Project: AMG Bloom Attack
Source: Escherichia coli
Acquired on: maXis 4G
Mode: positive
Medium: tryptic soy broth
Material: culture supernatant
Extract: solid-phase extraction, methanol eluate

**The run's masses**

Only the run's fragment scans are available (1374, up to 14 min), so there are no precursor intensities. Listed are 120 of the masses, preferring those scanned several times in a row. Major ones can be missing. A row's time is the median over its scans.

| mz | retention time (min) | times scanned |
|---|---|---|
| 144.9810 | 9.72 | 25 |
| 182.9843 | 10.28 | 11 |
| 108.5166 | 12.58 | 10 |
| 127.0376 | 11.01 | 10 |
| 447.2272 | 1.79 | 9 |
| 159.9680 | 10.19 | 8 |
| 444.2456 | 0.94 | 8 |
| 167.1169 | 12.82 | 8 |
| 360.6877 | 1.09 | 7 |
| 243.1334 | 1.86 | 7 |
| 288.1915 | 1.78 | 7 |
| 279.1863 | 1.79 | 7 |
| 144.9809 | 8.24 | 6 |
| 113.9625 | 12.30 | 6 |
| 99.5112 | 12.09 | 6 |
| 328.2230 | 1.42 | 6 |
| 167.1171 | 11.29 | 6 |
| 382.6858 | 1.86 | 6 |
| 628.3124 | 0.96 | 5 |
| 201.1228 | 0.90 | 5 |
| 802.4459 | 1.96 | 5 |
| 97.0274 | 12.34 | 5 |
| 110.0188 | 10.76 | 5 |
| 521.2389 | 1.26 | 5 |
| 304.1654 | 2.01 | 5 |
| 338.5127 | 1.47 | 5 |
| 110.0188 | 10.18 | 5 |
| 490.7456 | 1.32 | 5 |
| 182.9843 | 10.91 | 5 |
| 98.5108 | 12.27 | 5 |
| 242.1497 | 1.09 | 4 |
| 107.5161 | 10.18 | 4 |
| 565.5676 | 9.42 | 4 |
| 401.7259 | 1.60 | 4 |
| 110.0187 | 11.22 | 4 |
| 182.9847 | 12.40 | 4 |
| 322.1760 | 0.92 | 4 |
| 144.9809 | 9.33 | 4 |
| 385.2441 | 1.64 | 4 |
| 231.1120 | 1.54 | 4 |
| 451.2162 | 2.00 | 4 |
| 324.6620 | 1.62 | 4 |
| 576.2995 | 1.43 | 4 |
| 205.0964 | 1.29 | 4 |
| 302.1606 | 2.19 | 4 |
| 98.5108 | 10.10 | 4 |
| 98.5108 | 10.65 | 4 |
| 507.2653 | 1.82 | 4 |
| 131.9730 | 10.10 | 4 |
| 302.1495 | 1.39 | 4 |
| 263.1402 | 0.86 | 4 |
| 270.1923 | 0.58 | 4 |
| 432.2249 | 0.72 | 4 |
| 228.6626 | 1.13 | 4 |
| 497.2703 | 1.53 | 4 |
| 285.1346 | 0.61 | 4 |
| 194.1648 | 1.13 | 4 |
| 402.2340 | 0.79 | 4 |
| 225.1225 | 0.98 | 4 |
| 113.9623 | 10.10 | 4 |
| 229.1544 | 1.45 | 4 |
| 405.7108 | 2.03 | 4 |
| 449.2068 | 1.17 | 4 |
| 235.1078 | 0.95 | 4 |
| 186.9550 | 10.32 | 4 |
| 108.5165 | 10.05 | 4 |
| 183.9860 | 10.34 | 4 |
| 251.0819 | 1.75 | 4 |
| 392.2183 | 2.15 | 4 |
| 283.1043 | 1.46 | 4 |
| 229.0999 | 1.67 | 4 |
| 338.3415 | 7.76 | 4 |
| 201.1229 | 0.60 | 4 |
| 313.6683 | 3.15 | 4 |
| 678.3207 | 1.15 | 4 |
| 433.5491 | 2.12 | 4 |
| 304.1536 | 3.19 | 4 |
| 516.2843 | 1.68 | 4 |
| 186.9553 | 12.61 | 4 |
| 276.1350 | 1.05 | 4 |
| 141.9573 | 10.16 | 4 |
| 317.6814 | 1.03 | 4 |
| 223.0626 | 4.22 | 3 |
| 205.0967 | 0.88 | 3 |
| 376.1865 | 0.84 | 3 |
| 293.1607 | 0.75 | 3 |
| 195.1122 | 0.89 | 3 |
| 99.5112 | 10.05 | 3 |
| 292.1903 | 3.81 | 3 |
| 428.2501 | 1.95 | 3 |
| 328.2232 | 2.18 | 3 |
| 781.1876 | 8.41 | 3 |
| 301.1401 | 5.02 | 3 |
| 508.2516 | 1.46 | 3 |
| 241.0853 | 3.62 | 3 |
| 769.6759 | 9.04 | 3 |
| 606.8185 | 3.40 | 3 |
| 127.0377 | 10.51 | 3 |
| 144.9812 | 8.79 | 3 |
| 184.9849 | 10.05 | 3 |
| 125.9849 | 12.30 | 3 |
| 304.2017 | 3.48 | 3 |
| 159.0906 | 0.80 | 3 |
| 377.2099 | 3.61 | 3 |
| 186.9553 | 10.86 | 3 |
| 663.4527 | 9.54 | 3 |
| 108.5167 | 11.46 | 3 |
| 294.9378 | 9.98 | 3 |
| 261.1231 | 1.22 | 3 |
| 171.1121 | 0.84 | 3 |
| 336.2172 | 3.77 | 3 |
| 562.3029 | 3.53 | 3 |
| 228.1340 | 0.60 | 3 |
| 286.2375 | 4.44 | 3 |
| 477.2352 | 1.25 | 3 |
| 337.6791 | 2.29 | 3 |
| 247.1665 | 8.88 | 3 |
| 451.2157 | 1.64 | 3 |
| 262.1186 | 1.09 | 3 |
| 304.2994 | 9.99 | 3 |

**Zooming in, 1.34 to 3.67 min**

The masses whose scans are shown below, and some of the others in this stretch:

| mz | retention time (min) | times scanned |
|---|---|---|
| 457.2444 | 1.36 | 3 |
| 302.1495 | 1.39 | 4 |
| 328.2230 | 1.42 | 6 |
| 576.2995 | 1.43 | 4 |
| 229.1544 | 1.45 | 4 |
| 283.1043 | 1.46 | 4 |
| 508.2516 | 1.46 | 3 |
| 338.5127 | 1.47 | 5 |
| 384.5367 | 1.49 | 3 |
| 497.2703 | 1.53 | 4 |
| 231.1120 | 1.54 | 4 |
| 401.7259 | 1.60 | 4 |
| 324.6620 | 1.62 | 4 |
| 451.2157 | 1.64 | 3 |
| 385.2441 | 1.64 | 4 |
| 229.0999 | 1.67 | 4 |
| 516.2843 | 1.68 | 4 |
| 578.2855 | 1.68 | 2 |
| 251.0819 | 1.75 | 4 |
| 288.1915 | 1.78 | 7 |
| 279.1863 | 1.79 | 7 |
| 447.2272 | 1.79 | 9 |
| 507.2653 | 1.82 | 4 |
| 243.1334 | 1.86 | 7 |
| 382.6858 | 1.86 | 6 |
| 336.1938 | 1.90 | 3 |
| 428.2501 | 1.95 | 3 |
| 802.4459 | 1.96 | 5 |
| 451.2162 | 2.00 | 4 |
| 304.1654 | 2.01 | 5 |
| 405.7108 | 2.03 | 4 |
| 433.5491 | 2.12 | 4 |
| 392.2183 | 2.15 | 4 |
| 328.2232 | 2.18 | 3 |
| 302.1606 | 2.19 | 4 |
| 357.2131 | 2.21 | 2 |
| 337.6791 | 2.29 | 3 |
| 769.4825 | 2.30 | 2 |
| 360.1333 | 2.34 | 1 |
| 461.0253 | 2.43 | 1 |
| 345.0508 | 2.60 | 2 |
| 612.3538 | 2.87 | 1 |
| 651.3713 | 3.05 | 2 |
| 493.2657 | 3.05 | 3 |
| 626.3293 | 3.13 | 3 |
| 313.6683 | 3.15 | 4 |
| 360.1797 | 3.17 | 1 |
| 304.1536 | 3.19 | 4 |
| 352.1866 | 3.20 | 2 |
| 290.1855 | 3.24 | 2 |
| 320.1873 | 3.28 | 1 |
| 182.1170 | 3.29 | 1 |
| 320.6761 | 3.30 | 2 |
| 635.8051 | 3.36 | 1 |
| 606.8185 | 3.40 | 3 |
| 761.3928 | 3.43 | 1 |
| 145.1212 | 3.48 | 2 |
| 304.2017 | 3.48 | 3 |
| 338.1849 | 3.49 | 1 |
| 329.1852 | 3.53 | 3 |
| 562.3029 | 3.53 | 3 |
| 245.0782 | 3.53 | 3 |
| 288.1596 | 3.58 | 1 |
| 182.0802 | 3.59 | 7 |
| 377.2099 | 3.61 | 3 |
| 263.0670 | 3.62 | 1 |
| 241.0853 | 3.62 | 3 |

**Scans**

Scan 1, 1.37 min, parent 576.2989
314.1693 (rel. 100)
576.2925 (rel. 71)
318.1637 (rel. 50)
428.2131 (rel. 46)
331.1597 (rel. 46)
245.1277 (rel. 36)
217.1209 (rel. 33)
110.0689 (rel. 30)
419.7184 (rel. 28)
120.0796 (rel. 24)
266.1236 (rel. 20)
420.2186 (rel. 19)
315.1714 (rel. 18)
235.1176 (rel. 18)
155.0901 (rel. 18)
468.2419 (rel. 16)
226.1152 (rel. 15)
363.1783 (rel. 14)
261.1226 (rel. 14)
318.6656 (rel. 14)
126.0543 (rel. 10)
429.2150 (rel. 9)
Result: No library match. No formula scored well.

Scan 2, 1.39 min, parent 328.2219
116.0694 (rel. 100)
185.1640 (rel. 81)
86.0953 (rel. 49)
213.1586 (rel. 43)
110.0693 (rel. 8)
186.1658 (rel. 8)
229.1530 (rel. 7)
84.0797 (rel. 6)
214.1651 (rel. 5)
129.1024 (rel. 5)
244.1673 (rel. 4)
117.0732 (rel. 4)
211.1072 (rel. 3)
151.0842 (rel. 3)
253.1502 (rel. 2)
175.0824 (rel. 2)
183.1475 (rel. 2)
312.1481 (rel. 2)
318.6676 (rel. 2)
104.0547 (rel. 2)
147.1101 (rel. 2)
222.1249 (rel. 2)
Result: Ion C16H30N3O4+, likely [M+H]+ of C16H29N3O4; structure open. Estimated probability 0.95. Class: Carboxylic acids and derivatives.
Annotated peaks: 229.1530: C11H21N2O3+ (C5H9NO lost); 213.1586: C11H21N2O2+ (C5H9NO2 lost); 185.1640: C10H21N2O+ (C6H9NO3 lost); 129.1024: C6H13N2O+ (C10H17NO3 lost); 116.0694: C5H10NO2+; 110.0693: C5H8N3+; 86.0953: C5H12N+; 84.0797: C5H10N+
Ranked candidates for C16H29N3O4 [M+H]+: Ile-Val-Pro, CCC(C)C(N)C(=O)NC(C(=O)N1CCCC1C(=O)O)C(C)C: 0.10; Val-Ile-Pro, CCC(C)C(NC(=O)C(N)C(C)C)C(=O)N1CCCC1C(=O)O: 0.08; Leu-Val-Pro, CC(C)CC(N)C(=O)NC(C(=O)N1CCCC1C(=O)O)C(C)C: 0.06; Val-Leu-Pro, CC(C)CC(NC(=O)C(N)C(C)C)C(=O)N1CCCC1C(=O)O: 0.04; none of these: 0.72

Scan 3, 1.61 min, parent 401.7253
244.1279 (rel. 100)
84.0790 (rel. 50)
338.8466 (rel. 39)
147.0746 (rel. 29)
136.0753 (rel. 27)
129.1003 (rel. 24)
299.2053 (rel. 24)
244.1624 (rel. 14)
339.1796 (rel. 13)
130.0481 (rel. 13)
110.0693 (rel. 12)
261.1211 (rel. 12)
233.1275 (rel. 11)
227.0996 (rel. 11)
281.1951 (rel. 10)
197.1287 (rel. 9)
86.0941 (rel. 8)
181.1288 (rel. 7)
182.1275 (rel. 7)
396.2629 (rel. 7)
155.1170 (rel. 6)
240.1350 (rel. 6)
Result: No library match. No formula scored well. Fragments with one fitting formula: 86.0941 C5H12N+, 84.0790 C5H10N+.

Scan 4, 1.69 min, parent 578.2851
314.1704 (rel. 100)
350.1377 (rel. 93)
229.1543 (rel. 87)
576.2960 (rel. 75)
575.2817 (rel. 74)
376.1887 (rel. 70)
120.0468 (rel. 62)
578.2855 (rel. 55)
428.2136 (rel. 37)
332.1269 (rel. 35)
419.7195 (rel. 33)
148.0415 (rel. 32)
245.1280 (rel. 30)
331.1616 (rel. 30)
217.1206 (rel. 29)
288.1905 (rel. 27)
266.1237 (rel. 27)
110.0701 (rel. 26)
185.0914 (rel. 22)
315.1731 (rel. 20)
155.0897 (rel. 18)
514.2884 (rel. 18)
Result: Ion C24H44N5O9S+, likely [M+H]+ of C24H43N5O9S; structure open. Estimated probability 0.84.
Annotated peaks: 578.2855: C24H44N5O9S+ precursor; 350.1377: C13H24N3O6S+; 332.1269: C13H22N3O5S+; 288.1905: C13H26N3O4+; 229.1543: C11H21N2O3+; 217.1206: C14H17O2+; 185.0914: C8H13N2O3+; 148.0415: C5H10NO2S+; 120.0468: C4H10NOS+; 110.0701: C5H8N3+
Ranked candidates for C24H43N5O9S [M+H]+: CC(C)CC(NC(=O)C1CCCN1C(=O)C(CCS(C)=O)NC(=O)C(NC(=O)C(N)C(C)O)C(C)O)C(=O)O (in silico): 0.07; CCC(C)C(NC(=O)C1CCCN1C(=O)C(CCS(C)=O)NC(=O)C(NC(=O)C(N)C(C)O)C(C)O)C(=O)O (in silico): 0.03; none of these: 0.90

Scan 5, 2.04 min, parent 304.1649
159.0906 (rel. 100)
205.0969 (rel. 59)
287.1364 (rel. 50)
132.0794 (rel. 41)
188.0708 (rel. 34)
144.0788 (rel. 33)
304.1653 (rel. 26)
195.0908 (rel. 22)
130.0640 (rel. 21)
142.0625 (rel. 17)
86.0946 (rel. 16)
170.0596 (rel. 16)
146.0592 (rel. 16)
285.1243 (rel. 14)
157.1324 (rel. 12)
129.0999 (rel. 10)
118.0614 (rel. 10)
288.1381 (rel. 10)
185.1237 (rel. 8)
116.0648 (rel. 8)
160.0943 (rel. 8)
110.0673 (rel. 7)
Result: [M+H]+ of C16H21N3O3; a weak lead is tryptophylvaline, CC(C)C(NC(=O)C(N)Cc1c[nH]c2ccccc12)C(=O)O or something close to it. Estimated probability 0.55. Class: Carboxylic acids and derivatives.
Annotated peaks: 304.1653: C16H22N3O3+ precursor; 287.1364: C16H19N2O3+ (NH3 lost); 205.0969: C11H13N2O2+ (C5H9NO lost); 195.0908: C13H11N2+; 188.0708: C11H10NO2+ (C5H12N2O lost); 170.0596: C11H8NO+ (C5H14N2O2 lost); 159.0906: C10H11N2+ (C6H11NO3 lost); 157.1324: C8H17N2O+ (C8H5NO2 lost); 146.0592: C9H8NO+ (C7H14N2O2 lost); 144.0788: C10H10N+ (C6H12N2O3 lost); 142.0625: C10H8N+ (C6H14N2O3 lost); 132.0794: C9H10N+ (C7H12N2O3 lost); 130.0640: C9H8N+ (C7H14N2O3 lost); 129.0999: C6H13N2O+ (C10H9NO2 lost); 86.0946: C5H12N+

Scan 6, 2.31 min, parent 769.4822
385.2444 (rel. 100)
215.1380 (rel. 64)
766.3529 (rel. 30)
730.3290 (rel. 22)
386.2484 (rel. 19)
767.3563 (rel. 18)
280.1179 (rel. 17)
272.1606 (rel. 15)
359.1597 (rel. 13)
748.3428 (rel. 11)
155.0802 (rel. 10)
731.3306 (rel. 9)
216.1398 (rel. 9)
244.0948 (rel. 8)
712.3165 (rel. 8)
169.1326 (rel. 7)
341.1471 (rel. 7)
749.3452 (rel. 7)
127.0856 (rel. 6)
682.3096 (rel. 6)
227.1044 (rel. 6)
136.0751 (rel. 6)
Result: Ion formula C36H65N8O10+; adduct and structure open. This scan alone may not settle the call. Estimated probability 0.97.
Annotated peaks: 215.1380: C10H19N2O3+; 169.1326: C9H17N2O+; 155.0802: C7H11N2O2+; 136.0751: C8H10NO+; 127.0856: C6H11N2O+

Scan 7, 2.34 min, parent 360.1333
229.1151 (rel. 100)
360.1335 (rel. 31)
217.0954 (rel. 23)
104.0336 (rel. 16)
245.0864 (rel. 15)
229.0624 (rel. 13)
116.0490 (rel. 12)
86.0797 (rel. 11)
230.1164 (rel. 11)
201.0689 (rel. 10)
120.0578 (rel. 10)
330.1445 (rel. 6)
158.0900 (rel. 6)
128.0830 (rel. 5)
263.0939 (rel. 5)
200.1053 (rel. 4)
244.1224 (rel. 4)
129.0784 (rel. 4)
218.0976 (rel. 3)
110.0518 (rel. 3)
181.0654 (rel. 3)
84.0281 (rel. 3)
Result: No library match. No formula scored well. Fragments with one fitting formula: 116.0490 C8H6N+.

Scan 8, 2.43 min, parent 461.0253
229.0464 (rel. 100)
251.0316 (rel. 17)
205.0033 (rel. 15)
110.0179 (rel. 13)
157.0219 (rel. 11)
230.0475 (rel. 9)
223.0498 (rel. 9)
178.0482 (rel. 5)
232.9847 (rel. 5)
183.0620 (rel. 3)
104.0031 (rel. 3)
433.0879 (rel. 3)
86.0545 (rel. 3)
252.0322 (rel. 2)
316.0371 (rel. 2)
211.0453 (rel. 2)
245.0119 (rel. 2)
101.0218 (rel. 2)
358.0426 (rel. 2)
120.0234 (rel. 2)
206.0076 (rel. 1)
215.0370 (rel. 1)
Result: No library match. Tentative formulas, best first: C12H18N2O13PS+, score 0.09.

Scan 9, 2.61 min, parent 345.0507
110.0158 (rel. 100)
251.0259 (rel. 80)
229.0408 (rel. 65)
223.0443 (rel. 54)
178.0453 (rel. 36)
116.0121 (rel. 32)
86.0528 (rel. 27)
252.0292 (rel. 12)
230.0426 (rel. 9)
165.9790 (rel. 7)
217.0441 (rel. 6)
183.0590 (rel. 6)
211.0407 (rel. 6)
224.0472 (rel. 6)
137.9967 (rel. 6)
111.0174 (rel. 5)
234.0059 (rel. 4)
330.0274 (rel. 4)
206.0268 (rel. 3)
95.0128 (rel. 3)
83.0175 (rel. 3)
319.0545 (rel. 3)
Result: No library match. Tentative formulas, best first: C11H13N4O7S+, score 0.24.

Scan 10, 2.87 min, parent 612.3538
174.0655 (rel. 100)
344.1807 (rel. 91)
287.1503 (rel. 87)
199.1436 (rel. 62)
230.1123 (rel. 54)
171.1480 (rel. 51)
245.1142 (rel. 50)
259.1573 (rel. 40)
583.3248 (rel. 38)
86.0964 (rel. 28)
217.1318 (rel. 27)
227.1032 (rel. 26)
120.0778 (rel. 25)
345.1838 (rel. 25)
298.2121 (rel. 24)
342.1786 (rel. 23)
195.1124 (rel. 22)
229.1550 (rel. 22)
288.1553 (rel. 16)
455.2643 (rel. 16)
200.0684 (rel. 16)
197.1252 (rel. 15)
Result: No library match. No formula scored well. Fragments with one fitting formula: 86.0964 C5H12N+.

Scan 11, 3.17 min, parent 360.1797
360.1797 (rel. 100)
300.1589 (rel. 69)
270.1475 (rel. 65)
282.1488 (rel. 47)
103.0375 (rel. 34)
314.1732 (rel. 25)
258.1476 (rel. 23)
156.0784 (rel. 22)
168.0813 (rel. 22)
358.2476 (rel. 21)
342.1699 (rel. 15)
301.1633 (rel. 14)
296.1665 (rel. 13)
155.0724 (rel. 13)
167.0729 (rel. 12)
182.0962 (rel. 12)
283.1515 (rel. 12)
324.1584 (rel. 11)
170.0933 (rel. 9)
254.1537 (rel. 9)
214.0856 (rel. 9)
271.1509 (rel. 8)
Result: Ion C20H26NO5+, likely [M+H]+ of C20H25NO5; structure open. Estimated probability 0.95.
Annotated peaks: 342.1699: C20H24NO4+ (H2O lost); 324.1584: C20H22NO3+ (2 H2O lost); 314.1732: C19H24NO3+ (CH2O2 lost); 300.1589: C18H22NO3+ (C2H4O2 lost); 282.1488: C18H20NO2+ (C2H6O3 lost); 270.1475: C17H20NO2+ (C3H6O3 lost); 258.1476: C16H20NO2+ (C4H6O3 lost); 254.1537: C17H20NO+ (C3H6O4 lost); 214.0856: C13H12NO2+ (C7H14O3 lost); 182.0962: C13H12N+ (C7H14O5 lost); 156.0784: C11H10N+; 103.0375: C4H7O3+

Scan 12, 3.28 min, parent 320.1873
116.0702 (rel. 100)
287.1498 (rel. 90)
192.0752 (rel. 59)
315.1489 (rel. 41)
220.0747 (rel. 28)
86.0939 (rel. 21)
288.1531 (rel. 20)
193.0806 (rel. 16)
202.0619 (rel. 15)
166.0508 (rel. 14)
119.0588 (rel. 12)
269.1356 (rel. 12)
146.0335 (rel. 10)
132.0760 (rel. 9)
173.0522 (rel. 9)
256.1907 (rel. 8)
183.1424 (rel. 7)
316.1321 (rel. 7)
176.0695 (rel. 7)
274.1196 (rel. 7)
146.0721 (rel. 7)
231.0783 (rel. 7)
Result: Ion C15H30NO4S+, likely [M+H]+ of C15H29NO4S; structure open. Estimated probability 0.86. Class: Carboxylic acids and derivatives. This scan alone may not settle the call.
Annotated peaks: 256.1907: C14H26NO3+ (CH4OS lost); 166.0508: C5H12NO3S+ (C10H18O lost); 116.0702: C5H10NO2+
Ranked candidates for C15H29NO4S [M+H]+: 2-(decanoylamino)-4-methylsulfinylbutanoic acid, CCCCCCCCCC(=O)NC(CCS(C)=O)C(=O)O (in silico): 0.13; none of these: 0.87

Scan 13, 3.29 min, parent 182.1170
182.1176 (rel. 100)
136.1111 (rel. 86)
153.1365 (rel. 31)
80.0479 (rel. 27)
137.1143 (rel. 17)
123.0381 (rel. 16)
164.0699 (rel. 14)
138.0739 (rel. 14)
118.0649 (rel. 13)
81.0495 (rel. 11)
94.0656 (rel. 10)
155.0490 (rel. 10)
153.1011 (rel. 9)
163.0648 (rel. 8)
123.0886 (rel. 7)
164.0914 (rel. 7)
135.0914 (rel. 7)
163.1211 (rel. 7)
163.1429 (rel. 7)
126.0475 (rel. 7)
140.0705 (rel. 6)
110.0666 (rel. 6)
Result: Ion formula C10H16NO2+; adduct and structure open. Estimated probability 0.92.
Annotated peaks: 182.1176: C10H16NO2+ precursor; 140.0705: C7H10NO2+ (C3H6 lost); 136.1111: C9H14N+ (CH2O2 lost); 118.0649: C8H8N+; 94.0656: C6H8N+ (C4H8O2 lost); 80.0479: C5H6N+ (C5H10O2 lost)

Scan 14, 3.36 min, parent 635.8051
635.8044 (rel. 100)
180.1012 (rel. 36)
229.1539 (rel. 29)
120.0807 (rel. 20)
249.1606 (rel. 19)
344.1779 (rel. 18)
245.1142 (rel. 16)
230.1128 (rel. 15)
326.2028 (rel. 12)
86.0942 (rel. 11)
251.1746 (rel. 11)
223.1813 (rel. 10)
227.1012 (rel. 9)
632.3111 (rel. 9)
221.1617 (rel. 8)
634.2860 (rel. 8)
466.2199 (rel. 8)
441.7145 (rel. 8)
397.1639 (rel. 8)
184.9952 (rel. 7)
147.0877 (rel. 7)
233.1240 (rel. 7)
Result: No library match. No formula scored well. Fragments with one fitting formula: 120.0807 C8H10N+, 86.0942 C5H12N+.

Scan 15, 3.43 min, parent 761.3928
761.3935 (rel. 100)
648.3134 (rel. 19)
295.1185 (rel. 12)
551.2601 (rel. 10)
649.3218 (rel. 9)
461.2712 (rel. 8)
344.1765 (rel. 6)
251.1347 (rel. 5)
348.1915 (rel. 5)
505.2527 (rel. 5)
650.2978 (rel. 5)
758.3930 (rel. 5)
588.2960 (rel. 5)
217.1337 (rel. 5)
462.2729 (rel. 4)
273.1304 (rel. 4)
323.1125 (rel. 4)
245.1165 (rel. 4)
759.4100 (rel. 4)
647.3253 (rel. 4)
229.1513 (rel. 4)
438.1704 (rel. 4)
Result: Best ion formula, uncertain: C37H54N8NaO8+. Another ion of the same compound would help confirm this. Estimated probability 0.71.
Annotated peaks: 761.3935: C37H54N8NaO8+ precursor; 217.1337: C13H17N2O+

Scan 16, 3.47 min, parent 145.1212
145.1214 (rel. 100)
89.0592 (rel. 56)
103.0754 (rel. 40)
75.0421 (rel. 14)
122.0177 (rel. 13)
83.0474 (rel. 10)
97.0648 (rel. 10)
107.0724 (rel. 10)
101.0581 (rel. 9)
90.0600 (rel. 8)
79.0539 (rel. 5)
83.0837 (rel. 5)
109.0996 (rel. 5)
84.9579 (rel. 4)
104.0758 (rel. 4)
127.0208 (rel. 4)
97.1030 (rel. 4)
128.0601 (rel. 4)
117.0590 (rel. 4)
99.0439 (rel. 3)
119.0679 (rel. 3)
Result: Ion C8H17O2+, likely [M+H]+ of C8H16O2; structure open. Estimated probability 0.94. Class: Fatty Acyls.
Annotated peaks: 145.1214: C8H17O2+ precursor; 109.0996: C8H13+ (2 H2O lost); 103.0754: C5H11O2+ (C3H6 lost); 101.0581: C5H9O2+ (C3H8 lost); 97.0648: C6H9O+; 83.0837: C6H11+ (C2H6O2 lost); 83.0474: C5H7O+; 79.0539: C6H7+; 75.0421: C3H7O2+ (C5H10 lost)
Ranked candidates for C8H16O2 [M+H]+: octanoate, CCCCCCCC(=O)O: 0.23; 6-Methylheptanoic acid, CC(C)CCCCC(=O)O: 0.05; Methyl heptanoate, CCCCCCC(=O)OC: 0.04; none of these: 0.68

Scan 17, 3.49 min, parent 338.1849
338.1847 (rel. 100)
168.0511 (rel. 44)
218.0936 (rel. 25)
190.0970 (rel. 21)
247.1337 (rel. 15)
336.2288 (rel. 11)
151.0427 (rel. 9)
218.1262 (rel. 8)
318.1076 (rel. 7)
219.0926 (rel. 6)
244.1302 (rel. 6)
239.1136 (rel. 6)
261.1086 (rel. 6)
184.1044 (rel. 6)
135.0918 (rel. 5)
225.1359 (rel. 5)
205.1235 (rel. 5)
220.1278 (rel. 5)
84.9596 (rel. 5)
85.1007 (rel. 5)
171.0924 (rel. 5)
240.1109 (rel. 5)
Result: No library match. No formula scored well. Fragments with one fitting formula: 85.1007 C6H13+.

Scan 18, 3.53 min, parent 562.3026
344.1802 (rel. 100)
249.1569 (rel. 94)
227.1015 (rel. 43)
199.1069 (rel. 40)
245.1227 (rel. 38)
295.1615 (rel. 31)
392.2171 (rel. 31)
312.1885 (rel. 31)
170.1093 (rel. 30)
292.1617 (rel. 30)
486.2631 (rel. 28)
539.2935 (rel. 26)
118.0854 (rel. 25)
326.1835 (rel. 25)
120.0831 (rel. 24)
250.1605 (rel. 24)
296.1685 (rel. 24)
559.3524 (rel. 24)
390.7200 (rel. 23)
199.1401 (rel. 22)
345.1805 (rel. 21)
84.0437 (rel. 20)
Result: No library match. No formula scored well. Fragments with one fitting formula: 118.0854 C5H12NO2+.

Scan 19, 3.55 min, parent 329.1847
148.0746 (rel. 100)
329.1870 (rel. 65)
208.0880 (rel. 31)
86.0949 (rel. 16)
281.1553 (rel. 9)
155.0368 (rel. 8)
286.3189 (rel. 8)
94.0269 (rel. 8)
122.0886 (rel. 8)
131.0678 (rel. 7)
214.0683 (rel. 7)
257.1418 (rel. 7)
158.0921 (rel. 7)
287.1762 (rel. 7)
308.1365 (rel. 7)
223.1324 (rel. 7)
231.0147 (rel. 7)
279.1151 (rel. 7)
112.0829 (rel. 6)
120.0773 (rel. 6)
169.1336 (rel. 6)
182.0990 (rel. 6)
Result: Ion C19H25N2O3+, likely [M+H]+ of C19H24N2O3; structure open. This scan alone may not settle the call. Estimated probability 0.76.
Annotated peaks: 329.1870: C19H25N2O3+ precursor; 287.1762: C17H23N2O2+ (C2H2O lost); 223.1324: C13H19O3+ (C6H6N2 lost); 169.1336: C9H17N2O+ (C10H8O2 lost); 148.0746: C9H10NO+ (C10H15NO2 lost); 131.0678: C6H11O3+ (C13H14N2 lost); 94.0269: C5H4NO+; 86.0949: C5H12N+

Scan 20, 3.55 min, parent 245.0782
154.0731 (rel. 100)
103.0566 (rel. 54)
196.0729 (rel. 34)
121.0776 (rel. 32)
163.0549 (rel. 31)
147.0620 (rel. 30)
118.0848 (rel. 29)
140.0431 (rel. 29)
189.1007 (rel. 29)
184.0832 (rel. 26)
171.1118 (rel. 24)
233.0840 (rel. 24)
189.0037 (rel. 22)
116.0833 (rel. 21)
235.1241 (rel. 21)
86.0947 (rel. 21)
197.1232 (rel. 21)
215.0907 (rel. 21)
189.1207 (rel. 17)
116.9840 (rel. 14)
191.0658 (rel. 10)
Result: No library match. No formula scored well. Fragments with one fitting formula: 140.0431 C5H6N3O2+, 118.0848 C5H12NO2+, 86.0947 C5H12N+.

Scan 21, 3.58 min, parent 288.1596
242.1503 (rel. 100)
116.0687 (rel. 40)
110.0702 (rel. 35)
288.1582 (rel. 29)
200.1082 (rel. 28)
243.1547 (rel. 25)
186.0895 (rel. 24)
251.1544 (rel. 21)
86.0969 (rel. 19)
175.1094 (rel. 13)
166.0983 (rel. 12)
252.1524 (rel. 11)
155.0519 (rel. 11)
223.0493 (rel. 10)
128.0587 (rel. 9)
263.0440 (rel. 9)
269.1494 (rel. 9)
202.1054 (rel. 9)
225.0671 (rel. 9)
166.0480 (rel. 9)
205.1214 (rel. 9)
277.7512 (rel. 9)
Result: Ion formula C17H22NO3+; adduct and structure open. Estimated probability 0.96.
Annotated peaks: 288.1582: C17H22NO3+ precursor; 242.1503: C16H20NO+ (CH2O2 lost); 205.1214: C13H17O2+ (C4H5NO lost); 186.0895: C12H12NO+ (C5H10O2 lost); 175.1094: C12H15O+ (C5H7NO2 lost); 166.0480: C8H8NO3+ (C9H14 lost); 116.0687: C5H10NO2+ (C12H12O lost); 86.0969: C5H12N+

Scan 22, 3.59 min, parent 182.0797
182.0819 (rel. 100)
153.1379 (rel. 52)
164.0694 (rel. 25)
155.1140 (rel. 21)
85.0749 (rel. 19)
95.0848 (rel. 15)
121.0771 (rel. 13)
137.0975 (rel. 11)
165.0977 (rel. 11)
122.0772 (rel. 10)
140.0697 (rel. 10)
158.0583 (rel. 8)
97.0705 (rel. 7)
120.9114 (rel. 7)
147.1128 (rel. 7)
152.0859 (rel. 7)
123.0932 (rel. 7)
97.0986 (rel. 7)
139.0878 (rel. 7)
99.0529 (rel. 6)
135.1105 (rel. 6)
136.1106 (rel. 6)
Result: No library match. No formula scored well. Fragments with one fitting formula: 135.1105 C5H15N2O2+.

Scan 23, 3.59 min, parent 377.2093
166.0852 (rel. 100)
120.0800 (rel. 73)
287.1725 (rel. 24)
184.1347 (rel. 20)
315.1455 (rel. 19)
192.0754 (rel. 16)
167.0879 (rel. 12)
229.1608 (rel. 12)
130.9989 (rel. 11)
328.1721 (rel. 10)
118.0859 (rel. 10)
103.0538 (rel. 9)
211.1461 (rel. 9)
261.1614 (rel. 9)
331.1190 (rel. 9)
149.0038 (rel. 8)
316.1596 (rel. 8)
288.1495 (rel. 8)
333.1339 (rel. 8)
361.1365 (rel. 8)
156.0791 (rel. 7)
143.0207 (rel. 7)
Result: Best ion formula, uncertain: C20H29N2O5+. This scan alone may not settle the call. Estimated probability 0.61.
Annotated peaks: 287.1725: C17H23N2O2+ (C3H6O3 lost); 211.1461: C16H19+ (C4H10N2O5 lost); 166.0852: C9H12NO2+; 156.0791: C11H10N+; 120.0800: C8H10N+; 118.0859: C5H12NO2+; 103.0538: C8H7+

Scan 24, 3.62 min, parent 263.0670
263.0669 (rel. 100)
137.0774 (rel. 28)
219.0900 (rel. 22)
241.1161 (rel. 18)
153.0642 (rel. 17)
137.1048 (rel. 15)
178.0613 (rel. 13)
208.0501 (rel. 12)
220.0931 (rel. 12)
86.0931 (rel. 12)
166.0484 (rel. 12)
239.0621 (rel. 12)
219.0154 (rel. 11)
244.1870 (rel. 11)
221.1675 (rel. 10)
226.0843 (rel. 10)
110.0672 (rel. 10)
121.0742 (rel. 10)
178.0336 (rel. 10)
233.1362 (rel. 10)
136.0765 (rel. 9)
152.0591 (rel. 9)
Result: Best ion formula, uncertain: C15H12NaO3+. Another ion of the same compound would help confirm this. Much of the strong signal is not assigned to this ion.

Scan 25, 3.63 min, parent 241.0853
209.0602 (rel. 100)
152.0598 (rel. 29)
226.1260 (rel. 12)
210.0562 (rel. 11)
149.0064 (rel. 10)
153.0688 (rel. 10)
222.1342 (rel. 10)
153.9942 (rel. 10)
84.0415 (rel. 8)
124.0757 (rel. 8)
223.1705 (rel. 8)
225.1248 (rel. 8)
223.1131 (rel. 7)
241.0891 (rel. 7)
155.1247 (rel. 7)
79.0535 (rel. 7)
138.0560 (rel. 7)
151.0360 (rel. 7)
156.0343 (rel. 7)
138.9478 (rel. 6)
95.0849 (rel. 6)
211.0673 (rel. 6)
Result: Ion C15H13O3+, likely [M+H]+ of C15H12O3; structure open. Estimated probability 0.89.
Annotated peaks: 209.0602: C14H9O2+ (CH4O lost); 153.0688: C12H9+ (C3H4O3 lost); 79.0535: C6H7+ (C9H6O3 lost)
Ranked candidates for C15H12O3 [M+H]+: Methyl 2-benzoylbenzoate, COC(=O)c1ccccc1C(=O)c1ccccc1: 0.22; methyl 2-(4-formylphenyl)benzoate, COC(=O)c1ccccc1-c1ccc(C=O)cc1: 0.04; methyl 2-(2-formylphenyl)benzoate, COC(=O)c1ccccc1-c1ccccc1C=O: 0.04; none of these: 0.70

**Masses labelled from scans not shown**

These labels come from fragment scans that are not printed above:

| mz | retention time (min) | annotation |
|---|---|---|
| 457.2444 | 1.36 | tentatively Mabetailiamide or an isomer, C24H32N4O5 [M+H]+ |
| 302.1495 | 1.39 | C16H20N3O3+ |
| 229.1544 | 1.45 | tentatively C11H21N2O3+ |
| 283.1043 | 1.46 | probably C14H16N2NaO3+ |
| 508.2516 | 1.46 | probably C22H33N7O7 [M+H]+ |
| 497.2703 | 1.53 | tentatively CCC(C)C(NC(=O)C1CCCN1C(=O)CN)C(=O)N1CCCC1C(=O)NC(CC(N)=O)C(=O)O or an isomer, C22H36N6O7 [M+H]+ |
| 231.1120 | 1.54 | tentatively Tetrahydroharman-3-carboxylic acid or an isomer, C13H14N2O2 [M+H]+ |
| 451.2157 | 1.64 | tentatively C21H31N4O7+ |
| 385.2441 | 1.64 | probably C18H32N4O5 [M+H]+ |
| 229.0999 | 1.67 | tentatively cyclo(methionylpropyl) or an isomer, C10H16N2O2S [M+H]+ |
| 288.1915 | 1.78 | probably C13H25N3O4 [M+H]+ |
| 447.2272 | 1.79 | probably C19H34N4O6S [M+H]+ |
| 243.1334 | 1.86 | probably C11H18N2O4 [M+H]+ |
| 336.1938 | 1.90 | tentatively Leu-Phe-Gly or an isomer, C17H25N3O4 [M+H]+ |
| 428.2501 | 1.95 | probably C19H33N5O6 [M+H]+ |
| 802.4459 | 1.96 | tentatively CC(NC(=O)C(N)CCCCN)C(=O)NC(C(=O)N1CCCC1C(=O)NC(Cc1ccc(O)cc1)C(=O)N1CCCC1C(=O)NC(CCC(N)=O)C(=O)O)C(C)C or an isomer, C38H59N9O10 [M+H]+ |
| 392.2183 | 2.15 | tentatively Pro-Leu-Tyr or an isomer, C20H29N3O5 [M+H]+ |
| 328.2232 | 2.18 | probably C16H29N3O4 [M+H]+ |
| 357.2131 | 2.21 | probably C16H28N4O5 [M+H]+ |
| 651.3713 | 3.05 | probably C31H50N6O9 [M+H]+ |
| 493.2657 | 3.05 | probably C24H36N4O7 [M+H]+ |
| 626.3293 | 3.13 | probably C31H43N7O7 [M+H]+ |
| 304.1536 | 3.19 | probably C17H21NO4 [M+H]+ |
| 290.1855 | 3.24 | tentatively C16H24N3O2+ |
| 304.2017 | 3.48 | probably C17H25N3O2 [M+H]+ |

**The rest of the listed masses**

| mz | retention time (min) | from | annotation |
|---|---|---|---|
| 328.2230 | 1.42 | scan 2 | probably C16H29N3O4 [M+H]+ |
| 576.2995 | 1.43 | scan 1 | unassigned |
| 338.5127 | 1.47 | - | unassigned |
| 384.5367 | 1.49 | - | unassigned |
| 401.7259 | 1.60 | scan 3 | unassigned |
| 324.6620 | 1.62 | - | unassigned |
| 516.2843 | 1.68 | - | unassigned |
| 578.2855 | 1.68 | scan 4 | probably C24H43N5O9S [M+H]+ |
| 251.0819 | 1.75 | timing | probably [M+Na]+ of the molecule that gives 229.0999 (tentatively cyclo(methionylpropyl) or an isomer) |
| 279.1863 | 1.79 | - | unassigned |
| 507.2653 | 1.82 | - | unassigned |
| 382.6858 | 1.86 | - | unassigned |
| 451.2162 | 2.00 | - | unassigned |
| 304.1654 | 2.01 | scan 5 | tentatively tryptophylvaline or an isomer, C16H21N3O3 [M+H]+ |
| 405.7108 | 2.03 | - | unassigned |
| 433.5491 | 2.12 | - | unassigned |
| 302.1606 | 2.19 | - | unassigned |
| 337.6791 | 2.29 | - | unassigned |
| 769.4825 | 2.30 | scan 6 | probably C36H65N8O10+ |
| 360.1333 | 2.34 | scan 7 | unassigned |
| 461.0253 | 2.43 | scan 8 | unassigned |
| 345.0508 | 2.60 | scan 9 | unassigned |
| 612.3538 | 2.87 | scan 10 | unassigned |
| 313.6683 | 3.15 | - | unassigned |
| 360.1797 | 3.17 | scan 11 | probably C20H25NO5 [M+H]+ |
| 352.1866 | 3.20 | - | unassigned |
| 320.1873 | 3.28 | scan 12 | probably C15H29NO4S [M+H]+ |
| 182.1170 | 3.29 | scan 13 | C10H16NO2+ |
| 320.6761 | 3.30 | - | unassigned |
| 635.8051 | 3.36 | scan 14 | unassigned |
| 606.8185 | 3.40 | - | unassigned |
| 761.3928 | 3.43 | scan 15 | tentatively C37H54N8NaO8+ |
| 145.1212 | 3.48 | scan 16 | probably C8H16O2 [M+H]+ |
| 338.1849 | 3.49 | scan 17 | unassigned |
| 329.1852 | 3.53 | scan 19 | probably C19H24N2O3 [M+H]+ |
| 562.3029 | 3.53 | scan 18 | unassigned |
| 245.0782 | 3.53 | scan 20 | unassigned |
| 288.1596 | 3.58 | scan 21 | C17H22NO3+ |
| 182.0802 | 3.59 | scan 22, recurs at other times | unassigned (perhaps background, or a peak's tail) |
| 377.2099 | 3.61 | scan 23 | tentatively C20H29N2O5+ |
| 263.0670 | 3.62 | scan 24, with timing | probably [M+Na]+ of the molecule that gives 241.0853 (C15H12O3) |
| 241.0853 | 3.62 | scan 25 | probably C15H12O3 [M+H]+ |

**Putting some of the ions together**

- At 1.67 min, 2 masses probably come from one molecule, tentatively cyclo(methionylpropyl) or an isomer (C10H16N2O2S): 229.0999 [M+H]+ and 251.0819 [M+Na]+.
- At 3.62 min, 2 masses probably come from one molecule, C15H12O3: 241.0853 [M+H]+ and 263.0670 [M+Na]+.